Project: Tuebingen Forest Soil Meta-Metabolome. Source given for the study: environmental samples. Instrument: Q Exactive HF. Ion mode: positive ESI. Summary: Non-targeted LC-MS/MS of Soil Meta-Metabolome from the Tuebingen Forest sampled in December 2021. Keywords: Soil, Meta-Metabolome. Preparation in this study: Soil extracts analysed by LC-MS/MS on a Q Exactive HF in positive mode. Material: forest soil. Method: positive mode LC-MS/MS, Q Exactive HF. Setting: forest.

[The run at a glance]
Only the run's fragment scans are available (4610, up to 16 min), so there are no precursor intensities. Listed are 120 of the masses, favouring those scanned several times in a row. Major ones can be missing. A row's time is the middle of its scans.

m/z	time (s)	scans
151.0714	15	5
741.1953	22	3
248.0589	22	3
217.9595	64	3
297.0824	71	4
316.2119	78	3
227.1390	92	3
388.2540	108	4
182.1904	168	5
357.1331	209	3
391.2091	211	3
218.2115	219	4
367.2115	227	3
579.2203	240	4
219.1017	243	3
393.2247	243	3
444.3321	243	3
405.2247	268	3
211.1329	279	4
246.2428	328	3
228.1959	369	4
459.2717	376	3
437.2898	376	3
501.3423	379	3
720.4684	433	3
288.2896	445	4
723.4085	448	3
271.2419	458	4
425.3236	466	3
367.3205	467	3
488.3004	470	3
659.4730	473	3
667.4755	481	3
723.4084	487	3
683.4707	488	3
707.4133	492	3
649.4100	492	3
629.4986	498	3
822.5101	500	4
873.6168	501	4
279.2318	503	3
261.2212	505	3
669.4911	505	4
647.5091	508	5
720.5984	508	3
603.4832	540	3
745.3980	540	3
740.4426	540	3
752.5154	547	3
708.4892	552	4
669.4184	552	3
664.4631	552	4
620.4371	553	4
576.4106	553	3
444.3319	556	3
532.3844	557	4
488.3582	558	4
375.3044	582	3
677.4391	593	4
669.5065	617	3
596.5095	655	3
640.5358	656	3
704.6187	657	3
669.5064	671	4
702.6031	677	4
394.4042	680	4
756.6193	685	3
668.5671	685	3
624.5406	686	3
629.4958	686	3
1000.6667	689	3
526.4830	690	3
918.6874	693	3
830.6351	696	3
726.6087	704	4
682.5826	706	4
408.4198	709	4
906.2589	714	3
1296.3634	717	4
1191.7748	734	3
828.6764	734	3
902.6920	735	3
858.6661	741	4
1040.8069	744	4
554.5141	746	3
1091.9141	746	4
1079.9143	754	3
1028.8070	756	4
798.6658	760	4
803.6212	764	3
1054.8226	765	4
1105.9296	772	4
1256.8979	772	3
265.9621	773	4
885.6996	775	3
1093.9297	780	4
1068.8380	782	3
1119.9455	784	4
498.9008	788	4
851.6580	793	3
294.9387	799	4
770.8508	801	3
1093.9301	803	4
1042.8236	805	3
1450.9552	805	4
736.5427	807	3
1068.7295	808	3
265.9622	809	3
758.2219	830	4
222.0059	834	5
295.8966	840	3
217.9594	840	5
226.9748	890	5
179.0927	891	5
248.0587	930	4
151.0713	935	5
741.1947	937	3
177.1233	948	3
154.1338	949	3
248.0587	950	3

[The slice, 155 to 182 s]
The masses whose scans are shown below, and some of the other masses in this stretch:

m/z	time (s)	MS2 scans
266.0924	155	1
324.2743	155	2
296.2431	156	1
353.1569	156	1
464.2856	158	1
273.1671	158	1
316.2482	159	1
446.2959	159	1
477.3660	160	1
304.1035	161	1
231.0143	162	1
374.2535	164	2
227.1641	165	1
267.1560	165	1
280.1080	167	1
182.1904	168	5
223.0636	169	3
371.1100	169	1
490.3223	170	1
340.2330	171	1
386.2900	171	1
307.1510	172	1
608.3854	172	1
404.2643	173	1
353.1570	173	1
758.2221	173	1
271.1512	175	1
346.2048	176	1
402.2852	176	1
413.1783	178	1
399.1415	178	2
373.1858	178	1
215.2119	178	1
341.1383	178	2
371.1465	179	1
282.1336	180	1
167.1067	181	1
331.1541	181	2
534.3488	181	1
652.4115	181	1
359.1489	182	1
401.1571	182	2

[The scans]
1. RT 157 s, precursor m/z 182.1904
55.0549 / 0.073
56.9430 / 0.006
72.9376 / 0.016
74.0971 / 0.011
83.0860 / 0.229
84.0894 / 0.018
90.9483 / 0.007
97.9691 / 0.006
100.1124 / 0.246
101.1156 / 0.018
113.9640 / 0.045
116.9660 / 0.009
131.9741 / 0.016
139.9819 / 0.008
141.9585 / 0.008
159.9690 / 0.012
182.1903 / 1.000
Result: Assigned ions: 100.1124 C6H14N+, 83.0860 C6H11+, 74.0971 C4H12N+, 55.0549 C4H7+. Ion formula C12H24N+; adduct and structure open. Class: Organonitrogen compounds.

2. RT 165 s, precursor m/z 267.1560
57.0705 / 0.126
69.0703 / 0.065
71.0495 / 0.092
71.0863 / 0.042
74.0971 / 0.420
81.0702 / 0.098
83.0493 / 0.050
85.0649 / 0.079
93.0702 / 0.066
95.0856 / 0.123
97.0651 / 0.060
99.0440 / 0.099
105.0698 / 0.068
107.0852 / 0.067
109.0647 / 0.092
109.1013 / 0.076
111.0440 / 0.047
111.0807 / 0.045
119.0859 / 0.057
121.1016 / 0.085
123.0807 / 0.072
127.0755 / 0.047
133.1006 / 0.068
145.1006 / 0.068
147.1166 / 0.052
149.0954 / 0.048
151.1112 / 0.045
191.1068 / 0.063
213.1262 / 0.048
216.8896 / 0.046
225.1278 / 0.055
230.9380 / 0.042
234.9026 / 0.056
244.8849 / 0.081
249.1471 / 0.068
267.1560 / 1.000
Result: Low-mass fragments fit 99.0440 C5H7O2+, 95.0856 C7H11+, 85.0649 C5H9O+, 81.0702 C6H9+, 71.0495 C4H7O+.

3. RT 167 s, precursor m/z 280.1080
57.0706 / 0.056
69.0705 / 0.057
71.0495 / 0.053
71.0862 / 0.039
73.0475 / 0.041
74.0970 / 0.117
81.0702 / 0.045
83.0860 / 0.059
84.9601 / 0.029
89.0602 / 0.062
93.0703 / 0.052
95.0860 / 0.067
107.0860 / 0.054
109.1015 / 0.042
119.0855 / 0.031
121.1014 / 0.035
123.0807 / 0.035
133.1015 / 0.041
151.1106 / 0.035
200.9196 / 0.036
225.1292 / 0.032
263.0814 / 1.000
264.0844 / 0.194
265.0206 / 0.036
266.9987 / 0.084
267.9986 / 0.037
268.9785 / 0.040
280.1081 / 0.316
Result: Mass differences fit NH3 to 263.0814. Fragments: 263.0814 C16H11N2O2+, 71.0495 C4H7O+. Ion C16H14N3O2+, likely [M+H]+ of C16H13N3O2; structure open.

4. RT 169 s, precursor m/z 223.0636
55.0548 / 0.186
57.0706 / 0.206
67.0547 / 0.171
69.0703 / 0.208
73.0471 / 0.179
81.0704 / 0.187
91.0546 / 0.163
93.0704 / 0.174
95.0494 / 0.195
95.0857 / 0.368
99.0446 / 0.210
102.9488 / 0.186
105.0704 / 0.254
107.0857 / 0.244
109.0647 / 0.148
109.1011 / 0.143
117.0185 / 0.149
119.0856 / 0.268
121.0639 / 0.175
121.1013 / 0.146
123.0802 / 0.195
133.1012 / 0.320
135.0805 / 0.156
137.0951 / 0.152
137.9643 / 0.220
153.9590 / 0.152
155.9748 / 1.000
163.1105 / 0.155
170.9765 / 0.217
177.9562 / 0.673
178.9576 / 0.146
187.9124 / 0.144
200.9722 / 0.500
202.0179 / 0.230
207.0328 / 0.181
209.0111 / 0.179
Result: Low-mass fragments fit 119.0856 C9H11+, 107.0857 C8H11+, 105.0704 C8H9+, 99.0446 C5H7O2+, 95.0857 C7H11+.

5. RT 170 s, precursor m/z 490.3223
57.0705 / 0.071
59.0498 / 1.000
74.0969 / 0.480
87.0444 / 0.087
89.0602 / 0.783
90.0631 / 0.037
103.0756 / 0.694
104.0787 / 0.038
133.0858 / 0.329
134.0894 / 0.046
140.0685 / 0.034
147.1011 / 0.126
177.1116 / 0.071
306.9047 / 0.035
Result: Fragment formulas: 147.1011 C7H15O3+, 103.0756 C5H11O2+, 89.0602 C4H9O2+, 59.0498 C3H7O+. Ion formula C21H48NO11+; adduct and structure open. Class: Organooxygen compounds.

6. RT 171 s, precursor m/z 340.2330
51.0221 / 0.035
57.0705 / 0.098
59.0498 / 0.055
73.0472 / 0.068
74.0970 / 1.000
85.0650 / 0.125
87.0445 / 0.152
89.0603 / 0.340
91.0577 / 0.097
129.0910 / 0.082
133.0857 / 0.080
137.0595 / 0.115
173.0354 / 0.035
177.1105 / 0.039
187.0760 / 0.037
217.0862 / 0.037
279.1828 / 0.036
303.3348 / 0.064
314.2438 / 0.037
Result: Assigned ions: 89.0603 C4H9O2+, 87.0445 C4H7O2+, 74.0970 C4H12N+. Ion formula probably C15H34NO7+.

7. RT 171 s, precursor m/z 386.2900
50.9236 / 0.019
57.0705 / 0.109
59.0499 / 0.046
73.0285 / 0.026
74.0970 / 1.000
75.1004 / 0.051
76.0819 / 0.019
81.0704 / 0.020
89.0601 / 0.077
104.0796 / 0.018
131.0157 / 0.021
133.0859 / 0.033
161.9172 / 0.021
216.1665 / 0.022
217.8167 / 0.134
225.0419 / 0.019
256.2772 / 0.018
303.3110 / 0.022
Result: Peaks explained: 59.0499 C3H7O+, 57.0705 C4H9+. Ion formula probably C21H40NO5+.

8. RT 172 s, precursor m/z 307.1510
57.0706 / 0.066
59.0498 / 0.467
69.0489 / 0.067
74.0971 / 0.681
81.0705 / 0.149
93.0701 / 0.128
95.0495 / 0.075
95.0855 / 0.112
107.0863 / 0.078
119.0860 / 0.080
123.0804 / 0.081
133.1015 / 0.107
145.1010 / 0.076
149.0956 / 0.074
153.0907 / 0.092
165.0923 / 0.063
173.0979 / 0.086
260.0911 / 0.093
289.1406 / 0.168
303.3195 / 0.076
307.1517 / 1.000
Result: Mass differences fit H2O to 289.1406. Ion C15H24NaO5+, likely [M+Na]+ of C15H24O5; structure open. A better scan would help confirm this.

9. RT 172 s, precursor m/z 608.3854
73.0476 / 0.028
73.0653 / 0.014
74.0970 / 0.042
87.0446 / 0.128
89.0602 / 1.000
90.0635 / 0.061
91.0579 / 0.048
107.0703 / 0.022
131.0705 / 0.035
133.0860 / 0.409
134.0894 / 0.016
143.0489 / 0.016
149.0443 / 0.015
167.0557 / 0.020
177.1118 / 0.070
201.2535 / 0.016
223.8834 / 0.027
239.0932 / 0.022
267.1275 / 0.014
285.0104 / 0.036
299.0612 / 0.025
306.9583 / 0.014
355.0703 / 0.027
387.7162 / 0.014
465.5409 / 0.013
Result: Assigned product ions: 177.1118 C8H17O4+, 89.0602 C4H9O2+, 87.0446 C4H7O2+, 73.0653 C4H9O+. Formula C26H54O14, ion [M+NH4]+. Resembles HO-PEG13-OH (OCCOCCOCCOCCOCCOCCOCCOCCOCCOCCOCCOCCOCCO) but not peak for peak; possibly an isomer.

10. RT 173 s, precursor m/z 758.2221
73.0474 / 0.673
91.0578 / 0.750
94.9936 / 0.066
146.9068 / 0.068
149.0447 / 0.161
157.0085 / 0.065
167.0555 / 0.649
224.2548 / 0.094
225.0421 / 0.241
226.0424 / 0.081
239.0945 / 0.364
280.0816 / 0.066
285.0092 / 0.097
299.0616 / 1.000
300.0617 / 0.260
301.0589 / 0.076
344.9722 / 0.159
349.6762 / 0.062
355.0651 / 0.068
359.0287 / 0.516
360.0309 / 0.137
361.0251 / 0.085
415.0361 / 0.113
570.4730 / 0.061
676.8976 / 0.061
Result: Reads as siloxane background ion.

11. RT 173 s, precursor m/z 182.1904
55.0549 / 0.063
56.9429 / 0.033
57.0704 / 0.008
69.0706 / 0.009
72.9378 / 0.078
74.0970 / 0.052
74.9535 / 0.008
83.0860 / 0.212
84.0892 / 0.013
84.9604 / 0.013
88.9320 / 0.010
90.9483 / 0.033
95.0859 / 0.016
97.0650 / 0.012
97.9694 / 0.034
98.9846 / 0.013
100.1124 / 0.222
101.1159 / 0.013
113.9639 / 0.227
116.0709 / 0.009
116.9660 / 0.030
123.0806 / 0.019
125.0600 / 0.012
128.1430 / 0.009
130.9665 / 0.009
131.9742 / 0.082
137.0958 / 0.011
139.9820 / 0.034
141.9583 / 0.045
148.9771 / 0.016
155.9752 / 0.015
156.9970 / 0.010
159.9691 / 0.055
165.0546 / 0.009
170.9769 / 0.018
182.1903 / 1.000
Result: Ion formula C12H24N+; adduct and structure open.

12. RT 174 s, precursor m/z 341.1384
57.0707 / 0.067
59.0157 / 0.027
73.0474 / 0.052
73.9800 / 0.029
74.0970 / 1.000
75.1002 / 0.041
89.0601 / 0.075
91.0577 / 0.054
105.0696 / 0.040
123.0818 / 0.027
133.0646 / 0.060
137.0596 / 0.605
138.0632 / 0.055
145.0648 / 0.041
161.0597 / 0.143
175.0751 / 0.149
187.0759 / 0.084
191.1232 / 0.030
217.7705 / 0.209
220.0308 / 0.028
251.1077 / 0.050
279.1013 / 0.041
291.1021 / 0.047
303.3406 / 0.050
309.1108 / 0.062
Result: Assigned product ions: 175.0751 C11H11O2+, 137.0596 C8H9O2+. Ion C20H21O5+, likely [M+H]+ of C20H20O5; structure open. Some main peaks are unassigned, so the spectrum may be mixed.

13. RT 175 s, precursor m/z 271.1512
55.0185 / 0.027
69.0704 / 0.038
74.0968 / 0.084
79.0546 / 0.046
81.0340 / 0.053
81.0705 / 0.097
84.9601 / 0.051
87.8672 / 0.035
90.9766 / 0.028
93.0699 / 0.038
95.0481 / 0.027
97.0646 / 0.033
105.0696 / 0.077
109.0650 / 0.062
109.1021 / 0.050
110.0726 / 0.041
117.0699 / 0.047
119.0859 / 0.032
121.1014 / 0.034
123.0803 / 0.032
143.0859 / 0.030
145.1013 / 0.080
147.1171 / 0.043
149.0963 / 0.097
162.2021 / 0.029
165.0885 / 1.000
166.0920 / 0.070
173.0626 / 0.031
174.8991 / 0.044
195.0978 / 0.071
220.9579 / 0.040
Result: Low-mass fragments fit 105.0696 C8H9+, 74.0968 C4H12N+.

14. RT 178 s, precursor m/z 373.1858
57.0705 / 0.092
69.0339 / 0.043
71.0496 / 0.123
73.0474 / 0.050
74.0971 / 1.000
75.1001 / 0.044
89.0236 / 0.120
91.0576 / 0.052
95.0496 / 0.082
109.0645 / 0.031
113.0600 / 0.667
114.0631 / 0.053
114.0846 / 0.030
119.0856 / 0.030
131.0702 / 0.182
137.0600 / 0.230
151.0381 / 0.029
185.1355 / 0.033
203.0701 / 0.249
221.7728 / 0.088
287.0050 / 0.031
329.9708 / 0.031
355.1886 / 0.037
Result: Low-mass fragments fit 137.0600 C8H9O2+, 131.0702 C6H11O3+, 113.0600 C6H9O2+, 89.0236 C3H5O3+, 71.0496 C4H7O+.

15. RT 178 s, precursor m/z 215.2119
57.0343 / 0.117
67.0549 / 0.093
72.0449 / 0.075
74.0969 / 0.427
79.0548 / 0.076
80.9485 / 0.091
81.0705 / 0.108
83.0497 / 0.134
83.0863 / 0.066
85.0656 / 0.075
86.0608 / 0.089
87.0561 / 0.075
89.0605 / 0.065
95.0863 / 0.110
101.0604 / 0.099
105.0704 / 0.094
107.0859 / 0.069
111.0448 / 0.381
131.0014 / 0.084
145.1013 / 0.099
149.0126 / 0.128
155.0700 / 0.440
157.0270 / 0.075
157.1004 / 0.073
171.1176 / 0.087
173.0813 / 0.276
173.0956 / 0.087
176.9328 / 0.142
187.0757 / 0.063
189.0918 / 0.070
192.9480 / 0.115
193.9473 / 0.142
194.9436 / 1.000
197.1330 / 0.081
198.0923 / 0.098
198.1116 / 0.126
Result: Low-mass fragments fit 74.0969 C4H12N+, 72.0449 C3H6NO+.

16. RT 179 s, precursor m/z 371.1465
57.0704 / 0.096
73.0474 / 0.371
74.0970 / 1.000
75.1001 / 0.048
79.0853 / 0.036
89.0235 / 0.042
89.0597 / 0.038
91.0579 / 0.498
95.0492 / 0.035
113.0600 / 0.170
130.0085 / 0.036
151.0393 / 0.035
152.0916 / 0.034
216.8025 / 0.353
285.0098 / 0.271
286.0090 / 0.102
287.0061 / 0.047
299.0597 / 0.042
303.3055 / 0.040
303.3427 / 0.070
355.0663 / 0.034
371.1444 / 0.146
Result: Ion formula probably C16H28KO7+. This ion alone may not settle the call. Some main peaks are unassigned, so the spectrum may be mixed.

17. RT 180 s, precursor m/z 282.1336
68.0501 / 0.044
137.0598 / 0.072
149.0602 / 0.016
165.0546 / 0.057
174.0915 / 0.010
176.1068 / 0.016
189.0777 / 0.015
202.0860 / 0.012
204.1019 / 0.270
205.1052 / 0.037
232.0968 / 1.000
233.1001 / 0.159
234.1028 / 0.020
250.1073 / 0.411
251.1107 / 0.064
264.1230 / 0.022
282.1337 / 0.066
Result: Fragment formulas: 250.1073 C13H16NO4+, 232.0968 C13H14NO3+, 204.1019 C12H14NO2+, 137.0598 C8H9O2+. Ion C14H20NO5+, likely [M+H]+ of C14H19NO5; structure open.
Chance of each structure for C14H19NO5 [M+H]+:
  COC1CCN2OC34C=CC(O)CC3(OC(=O)C4)C2C1, p=0.06
  COC1CC2=CC(=O)OC23CC1N1CCC(O)C(O)C13 (in silico), p=0.04
  something else, p=0.90

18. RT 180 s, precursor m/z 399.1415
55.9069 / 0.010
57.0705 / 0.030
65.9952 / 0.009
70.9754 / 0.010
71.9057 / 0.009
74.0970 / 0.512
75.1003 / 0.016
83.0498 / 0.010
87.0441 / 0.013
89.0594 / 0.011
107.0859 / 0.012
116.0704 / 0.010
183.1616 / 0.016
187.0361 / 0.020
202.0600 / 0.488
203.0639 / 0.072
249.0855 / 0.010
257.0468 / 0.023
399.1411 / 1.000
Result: Ion C20H24NaO7+, likely [M+Na]+ of C20H24O7; structure open.

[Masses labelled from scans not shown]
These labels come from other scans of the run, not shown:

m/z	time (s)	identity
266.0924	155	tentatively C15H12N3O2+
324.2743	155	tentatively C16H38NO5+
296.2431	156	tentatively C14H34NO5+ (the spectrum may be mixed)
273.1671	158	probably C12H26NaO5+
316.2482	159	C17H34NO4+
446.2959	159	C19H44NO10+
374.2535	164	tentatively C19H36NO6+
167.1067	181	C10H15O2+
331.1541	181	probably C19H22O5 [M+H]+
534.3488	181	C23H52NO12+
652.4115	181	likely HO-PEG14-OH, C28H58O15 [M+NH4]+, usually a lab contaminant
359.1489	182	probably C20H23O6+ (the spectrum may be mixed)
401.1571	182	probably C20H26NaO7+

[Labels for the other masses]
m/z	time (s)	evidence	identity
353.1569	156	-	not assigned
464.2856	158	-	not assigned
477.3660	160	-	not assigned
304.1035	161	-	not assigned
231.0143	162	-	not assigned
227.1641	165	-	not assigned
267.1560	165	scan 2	not assigned
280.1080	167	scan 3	probably C16H13N3O2 [M+H]+
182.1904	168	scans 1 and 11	C12H24N+
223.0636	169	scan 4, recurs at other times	not assigned (perhaps background, or a peak's tail)
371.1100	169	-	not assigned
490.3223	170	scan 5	C21H48NO11+
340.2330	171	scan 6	tentatively C15H34NO7+
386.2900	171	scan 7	tentatively C21H40NO5+
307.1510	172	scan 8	probably C15H24O5 [M+Na]+
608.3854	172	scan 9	tentatively HO-PEG13-OH or an isomer, C26H54O14 [M+NH4]+, usually a lab contaminant
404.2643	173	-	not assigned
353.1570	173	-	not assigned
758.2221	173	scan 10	probably a siloxane background ion
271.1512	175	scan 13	not assigned
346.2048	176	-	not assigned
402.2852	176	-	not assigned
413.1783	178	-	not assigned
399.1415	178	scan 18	probably C20H24O7 [M+Na]+
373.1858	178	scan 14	not assigned
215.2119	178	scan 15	not assigned
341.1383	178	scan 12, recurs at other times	probably C20H20O5 [M+H]+ (the spectrum may be mixed) (perhaps background, or a peak's tail)
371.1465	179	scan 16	tentatively C16H28KO7+ (the spectrum may be mixed)
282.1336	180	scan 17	probably C14H19NO5 [M+H]+